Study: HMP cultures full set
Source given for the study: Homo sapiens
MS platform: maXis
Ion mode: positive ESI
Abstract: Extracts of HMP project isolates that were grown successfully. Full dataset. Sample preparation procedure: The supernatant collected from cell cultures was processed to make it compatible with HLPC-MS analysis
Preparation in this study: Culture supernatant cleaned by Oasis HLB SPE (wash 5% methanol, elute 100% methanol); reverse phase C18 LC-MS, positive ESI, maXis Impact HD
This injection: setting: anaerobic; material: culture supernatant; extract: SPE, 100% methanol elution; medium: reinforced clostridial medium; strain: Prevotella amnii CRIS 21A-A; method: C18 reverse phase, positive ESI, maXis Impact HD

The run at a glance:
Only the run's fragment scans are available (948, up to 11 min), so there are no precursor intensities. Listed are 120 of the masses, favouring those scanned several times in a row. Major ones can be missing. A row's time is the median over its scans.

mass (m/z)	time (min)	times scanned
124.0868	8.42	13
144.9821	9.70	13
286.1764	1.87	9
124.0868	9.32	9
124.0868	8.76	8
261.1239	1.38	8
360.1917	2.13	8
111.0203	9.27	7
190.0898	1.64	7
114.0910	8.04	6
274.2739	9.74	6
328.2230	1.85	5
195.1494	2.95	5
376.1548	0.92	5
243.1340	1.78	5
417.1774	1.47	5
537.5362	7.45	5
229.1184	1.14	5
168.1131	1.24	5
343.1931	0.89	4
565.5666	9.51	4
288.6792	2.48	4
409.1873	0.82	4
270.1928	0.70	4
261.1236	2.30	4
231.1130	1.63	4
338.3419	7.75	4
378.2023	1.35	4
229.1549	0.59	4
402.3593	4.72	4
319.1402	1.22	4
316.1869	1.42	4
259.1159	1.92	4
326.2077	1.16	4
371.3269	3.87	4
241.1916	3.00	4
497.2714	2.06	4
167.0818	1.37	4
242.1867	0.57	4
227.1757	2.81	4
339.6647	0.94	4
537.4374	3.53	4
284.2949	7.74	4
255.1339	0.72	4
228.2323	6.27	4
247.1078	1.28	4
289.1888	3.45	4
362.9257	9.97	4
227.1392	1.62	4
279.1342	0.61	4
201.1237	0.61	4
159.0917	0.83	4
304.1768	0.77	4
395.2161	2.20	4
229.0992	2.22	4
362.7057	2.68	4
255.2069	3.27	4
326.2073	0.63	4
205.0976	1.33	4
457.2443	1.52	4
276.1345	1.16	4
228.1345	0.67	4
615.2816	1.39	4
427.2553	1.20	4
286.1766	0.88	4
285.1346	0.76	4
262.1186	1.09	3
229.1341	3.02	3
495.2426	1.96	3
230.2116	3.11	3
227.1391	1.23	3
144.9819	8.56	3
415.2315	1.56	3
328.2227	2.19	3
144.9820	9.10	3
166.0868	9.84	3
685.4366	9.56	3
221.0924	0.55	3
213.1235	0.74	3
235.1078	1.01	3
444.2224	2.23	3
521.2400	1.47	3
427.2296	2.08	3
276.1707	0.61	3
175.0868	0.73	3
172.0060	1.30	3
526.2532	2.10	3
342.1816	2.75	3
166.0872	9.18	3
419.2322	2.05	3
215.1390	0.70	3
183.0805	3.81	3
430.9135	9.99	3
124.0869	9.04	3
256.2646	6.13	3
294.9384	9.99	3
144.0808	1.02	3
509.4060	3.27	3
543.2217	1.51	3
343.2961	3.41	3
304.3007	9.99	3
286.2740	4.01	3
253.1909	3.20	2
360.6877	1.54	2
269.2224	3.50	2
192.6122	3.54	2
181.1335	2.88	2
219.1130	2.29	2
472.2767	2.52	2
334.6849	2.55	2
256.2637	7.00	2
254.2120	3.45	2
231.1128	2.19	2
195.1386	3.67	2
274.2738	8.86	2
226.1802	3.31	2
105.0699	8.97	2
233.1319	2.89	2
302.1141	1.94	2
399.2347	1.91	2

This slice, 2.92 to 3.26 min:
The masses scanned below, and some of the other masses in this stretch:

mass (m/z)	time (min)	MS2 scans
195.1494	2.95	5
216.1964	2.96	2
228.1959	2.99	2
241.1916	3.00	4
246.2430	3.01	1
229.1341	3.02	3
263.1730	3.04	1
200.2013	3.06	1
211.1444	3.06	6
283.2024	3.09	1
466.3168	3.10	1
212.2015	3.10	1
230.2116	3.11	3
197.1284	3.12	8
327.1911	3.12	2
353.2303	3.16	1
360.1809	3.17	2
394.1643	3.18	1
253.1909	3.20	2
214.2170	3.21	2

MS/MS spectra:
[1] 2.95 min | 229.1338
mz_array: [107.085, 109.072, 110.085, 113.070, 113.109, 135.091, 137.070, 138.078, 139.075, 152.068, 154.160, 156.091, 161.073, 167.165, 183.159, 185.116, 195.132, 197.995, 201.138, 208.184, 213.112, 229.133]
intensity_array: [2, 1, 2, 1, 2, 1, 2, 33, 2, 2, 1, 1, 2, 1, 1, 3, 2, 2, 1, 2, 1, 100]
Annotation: Ion C14H17N2O+, likely [M+H]+ of C14H16N2O; structure open. (p = 0.93).
Peak assignments: 229.133 precursor; 201.138 C13H17N2+ (CO lost); 138.078 C7H10N2O+•; 137.070 C7H9N2O+ (C7H8 lost); 135.091 C8H11N2+ (C6H6O lost); 107.085 C8H11+

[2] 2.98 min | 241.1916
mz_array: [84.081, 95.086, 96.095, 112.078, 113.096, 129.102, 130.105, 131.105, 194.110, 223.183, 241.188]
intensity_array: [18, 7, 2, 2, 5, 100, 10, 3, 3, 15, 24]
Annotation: Candidate ion formulas, none certain: C13H25N2O2+ 0.90. Assuming C13H25N2O2+: fragments: 129.102 C6H13N2O+, 113.096 C7H13O+, 95.086 C7H11+, 84.081 C5H10N+. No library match.

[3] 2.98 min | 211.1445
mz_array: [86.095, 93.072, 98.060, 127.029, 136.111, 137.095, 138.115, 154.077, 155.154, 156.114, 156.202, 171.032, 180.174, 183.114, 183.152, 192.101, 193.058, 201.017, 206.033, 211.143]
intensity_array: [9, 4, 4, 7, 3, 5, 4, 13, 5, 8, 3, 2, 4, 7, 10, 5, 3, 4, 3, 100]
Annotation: Tentative composition C11H19N2O2+.

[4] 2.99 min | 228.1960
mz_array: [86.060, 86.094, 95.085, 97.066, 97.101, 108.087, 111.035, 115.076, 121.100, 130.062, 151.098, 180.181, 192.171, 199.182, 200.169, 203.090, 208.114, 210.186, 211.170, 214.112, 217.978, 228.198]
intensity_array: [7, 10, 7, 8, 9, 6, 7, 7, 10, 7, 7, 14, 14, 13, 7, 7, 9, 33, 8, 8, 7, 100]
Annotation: Precursor loses NH3 to 211.170, H2O to 210.186. Low-mass fragments fit 115.076 C6H11O2+, 97.101 C7H13+, 95.085 C7H11+, 86.060 C4H8NO+. No confident formula. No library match.

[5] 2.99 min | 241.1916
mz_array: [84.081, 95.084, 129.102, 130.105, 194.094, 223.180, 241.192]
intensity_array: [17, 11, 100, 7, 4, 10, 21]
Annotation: Ion C13H25N2O2+, likely [M+H]+ of C13H24N2O2; structure open. (p = 0.97).
Peak assignments: 241.192 precursor; 223.180 C13H23N2O+ (H2O lost); 129.102 C6H13N2O+; 95.084 C7H11+; 84.081 C5H10N+

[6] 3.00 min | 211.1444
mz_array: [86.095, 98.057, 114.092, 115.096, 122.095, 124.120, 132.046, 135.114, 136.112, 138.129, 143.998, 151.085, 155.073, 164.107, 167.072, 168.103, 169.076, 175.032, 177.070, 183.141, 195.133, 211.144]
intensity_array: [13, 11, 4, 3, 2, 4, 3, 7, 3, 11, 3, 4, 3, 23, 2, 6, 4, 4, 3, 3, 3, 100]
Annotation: Ion C11H19N2O2+, likely [M+H]+ of C11H18N2O2; structure open.

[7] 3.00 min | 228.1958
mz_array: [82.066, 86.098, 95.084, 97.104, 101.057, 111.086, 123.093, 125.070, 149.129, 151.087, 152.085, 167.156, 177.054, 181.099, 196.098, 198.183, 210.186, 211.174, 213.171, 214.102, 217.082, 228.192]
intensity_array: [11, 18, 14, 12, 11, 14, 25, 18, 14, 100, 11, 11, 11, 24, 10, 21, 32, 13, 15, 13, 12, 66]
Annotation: Precursor loses H2O to 210.186. Low-mass fragments fit 82.066 C5H8N+. No confident formula. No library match.

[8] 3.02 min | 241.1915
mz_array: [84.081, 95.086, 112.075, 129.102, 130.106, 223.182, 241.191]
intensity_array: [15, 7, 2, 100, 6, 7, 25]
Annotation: Composition C13H25N2O2+; not identified further. (p = 1.00). Class: Carboxylic acids and derivatives.
Peak assignments: 241.191 precursor; 223.182 C13H23N2O+ (H2O lost); 129.102 C6H13N2O+; 95.086 C7H11+; 84.081 C5H10N+

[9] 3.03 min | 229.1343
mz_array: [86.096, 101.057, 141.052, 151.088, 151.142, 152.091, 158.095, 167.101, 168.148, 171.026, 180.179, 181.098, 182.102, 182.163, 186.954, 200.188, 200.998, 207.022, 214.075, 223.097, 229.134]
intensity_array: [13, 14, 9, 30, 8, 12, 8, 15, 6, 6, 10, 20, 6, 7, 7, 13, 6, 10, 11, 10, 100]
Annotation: Composition C14H17N2O+; not identified further. A better scan would help confirm this. Some main peaks are unassigned, so the spectrum may be mixed.

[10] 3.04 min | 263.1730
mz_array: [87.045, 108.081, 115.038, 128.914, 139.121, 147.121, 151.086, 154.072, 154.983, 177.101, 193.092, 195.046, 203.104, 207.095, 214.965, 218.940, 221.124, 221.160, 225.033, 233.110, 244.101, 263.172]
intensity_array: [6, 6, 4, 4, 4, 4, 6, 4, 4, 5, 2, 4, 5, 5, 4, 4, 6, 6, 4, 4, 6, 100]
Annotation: Appears at about the same time as scan 5, and the two masses fit one molecule, C13H24N2O2, as [M+H]+ there and [M+Na]+ here. So this ion is probably C13H24N2NaO2+.

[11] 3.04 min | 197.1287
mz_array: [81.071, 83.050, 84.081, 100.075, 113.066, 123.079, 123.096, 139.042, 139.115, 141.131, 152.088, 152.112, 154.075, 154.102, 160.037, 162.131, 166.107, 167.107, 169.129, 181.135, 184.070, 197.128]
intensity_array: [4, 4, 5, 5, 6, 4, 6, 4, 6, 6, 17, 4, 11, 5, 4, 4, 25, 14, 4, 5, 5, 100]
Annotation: Tentative composition C10H17N2O2+.

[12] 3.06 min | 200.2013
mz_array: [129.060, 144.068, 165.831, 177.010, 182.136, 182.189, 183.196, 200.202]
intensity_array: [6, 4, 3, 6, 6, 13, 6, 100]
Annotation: Composition C12H26NO+; not identified further.

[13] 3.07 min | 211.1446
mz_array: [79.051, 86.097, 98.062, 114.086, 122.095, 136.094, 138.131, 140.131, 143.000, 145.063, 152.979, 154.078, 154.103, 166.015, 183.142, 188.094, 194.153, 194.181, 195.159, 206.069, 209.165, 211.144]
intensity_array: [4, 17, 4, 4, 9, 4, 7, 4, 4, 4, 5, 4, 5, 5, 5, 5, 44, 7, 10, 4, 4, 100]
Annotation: Tentative composition C11H19N2O2+.

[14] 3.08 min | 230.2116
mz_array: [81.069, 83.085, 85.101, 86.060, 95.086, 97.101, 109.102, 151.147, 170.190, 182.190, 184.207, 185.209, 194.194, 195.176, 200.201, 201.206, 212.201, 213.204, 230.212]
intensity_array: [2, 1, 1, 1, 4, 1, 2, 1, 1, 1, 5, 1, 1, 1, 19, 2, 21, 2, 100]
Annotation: Ion C13H28NO2+, likely [M+H]+ of C13H27NO2; structure open. (p = 0.87).
Chance of each structure for C13H27NO2 [M+H]+: CCCCCCCCCCC(=O)C(N)CO (in silico), p=0.14; not listed, p=0.86
Peak assignments: 230.212 precursor; 212.201 C13H26NO+ (H2O lost); 200.201 C12H26NO+ (CH2O lost); 182.190 C12H24N+ (CH4O2 lost); 170.190 C11H24N+ (C2H4O2 lost); 151.147 C11H19+; 109.102 C8H13+; 97.101 C7H13+; 95.086 C7H11+; 83.085 C6H11+; 81.069 C6H9+

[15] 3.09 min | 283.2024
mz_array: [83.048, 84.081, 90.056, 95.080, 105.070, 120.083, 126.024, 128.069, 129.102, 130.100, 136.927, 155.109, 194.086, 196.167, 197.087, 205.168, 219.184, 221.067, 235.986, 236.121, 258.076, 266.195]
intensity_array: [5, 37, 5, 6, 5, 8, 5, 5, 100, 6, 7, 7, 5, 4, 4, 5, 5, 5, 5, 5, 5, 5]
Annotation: Low-mass fragments fit 105.070 C8H9+, 84.081 C5H10N+. Commonly read as 84.081 (lysine or pipecolate immonium), though other structures fit. Candidate ion formulas, none certain: C15H27N2O3+ 0.30. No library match.

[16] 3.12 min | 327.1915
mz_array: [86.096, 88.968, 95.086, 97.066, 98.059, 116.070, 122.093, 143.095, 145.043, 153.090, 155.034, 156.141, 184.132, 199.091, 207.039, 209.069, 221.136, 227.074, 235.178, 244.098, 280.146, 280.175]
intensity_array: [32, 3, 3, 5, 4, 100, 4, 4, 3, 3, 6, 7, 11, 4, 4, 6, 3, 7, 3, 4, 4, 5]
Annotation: Tentative composition C16H27N2O5+. (p = 0.58).
Peak assignments: 184.132 C10H18NO2+; 155.034 C7H7O4+; 116.070 C5H10NO2+; 97.066 C6H9O+; 86.096 C5H12N+

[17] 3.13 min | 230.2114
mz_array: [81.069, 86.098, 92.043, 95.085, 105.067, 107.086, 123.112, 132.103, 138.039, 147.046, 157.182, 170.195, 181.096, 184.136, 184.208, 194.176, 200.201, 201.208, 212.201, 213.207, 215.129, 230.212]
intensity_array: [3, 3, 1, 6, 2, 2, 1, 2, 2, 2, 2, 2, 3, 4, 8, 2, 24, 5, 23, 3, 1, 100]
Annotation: Ion C13H28NO2+, likely [M+H]+ of C13H27NO2; structure open. (p = 0.83).
Chance of each structure for C13H27NO2 [M+H]+: CCCCCCCCCCC(=O)C(N)CO (in silico), p=0.14; not listed, p=0.86
Peak assignments: 230.212 precursor; 212.201 C13H26NO+ (H2O lost); 200.201 C12H26NO+ (CH2O lost); 132.103 C6H14NO2+ (C7H14 lost); 107.086 C8H11+; 95.085 C7H11+; 81.069 C6H9+

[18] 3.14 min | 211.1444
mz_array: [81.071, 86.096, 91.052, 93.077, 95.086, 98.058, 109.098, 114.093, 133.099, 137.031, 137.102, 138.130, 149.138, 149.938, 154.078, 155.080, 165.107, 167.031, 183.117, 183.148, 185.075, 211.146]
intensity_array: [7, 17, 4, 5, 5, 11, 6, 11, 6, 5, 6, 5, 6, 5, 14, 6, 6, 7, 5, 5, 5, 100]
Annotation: Composition C11H19N2O2+; not identified further. A better scan would help confirm this.

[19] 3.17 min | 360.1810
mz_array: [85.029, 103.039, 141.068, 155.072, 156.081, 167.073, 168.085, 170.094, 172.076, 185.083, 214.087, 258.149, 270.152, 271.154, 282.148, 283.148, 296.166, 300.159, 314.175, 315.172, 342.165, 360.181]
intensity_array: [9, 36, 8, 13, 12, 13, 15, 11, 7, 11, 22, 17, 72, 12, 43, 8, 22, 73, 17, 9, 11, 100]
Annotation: Ion C20H26NO5+, likely [M+H]+ of C20H25NO5; structure open. (p = 0.94).
Peak assignments: 360.181 precursor; 314.175 C19H24NO3+ (CH2O2 lost); 300.159 C18H22NO3+ (C2H4O2 lost); 296.166 C19H22NO2+ (CH2O2 + H2O lost); 282.148 C18H20NO2+ (C2H6O3 lost); 258.149 C16H20NO2+; 214.087 C13H12NO2+; 185.083 C12H11NO+•; 172.076 C11H10NO+; 168.085 C5H14NO5+; 167.073 C12H9N+•; 156.081 C11H10N+; 155.072 C11H9N+•; 103.039 C4H7O3+; 85.029 C4H5O2+

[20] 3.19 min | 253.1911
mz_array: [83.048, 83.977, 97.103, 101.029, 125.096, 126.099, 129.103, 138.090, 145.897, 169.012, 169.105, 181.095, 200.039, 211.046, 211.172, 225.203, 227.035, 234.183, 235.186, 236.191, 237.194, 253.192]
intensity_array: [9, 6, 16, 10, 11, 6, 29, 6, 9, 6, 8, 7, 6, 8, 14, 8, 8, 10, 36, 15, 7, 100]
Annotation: Tentative composition C14H25N2O2+.

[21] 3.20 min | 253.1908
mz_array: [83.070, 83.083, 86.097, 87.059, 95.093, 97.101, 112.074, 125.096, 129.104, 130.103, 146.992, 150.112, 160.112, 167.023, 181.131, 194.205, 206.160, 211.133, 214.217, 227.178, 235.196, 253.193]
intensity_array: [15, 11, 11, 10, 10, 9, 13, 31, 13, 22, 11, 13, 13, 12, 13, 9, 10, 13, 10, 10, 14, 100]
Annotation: Tentative composition C14H25N2O2+.

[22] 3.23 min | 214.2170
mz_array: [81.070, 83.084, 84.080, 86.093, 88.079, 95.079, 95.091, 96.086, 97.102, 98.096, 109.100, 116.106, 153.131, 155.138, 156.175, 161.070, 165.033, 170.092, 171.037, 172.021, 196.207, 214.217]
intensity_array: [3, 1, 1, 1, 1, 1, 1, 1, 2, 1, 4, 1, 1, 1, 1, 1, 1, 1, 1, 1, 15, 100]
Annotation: Ion C13H28NO+, likely [M+H]+ of C13H27NO; structure open. (p = 0.88).
Peak assignments: 214.217 precursor; 196.207 C13H26N+ (H2O lost); 156.175 C10H22N+ (C3H6O lost); 116.106 C6H14NO+ (C7H14 lost); 109.100 C8H13+; 98.096 C6H12N+; 97.102 C7H13+; 84.080 C5H10N+; 81.070 C6H9+

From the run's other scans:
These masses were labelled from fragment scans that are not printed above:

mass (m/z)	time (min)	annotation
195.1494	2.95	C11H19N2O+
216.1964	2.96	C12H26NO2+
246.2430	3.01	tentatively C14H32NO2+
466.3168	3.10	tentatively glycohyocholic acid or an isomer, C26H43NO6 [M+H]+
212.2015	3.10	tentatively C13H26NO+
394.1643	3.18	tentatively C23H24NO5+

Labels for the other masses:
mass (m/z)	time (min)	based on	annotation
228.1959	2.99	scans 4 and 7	unlabelled
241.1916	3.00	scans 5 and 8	probably C13H24N2O2 [M+H]+
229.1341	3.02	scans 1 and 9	probably C14H16N2O [M+H]+
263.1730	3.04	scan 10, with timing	probably [M+Na]+ of the molecule that gives 241.1916 (C13H24N2O2)
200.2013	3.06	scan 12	probably C12H26NO+
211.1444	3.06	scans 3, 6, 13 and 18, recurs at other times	probably C11H18N2O2 [M+H]+ (perhaps background, or a peak's tail)
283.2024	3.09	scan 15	unlabelled
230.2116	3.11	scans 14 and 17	probably C13H27NO2 [M+H]+
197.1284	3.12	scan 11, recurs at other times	tentatively C10H17N2O2+ (perhaps background, or a peak's tail)
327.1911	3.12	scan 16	tentatively C16H27N2O5+
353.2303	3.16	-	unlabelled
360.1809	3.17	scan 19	probably C20H25NO5 [M+H]+
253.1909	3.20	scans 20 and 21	tentatively C14H25N2O2+
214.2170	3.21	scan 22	probably C13H27NO [M+H]+

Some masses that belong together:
- At 3.00 min, 2 masses probably come from one molecule, C13H24N2O2: 241.1916 [M+H]+ and 263.1730 [M+Na]+.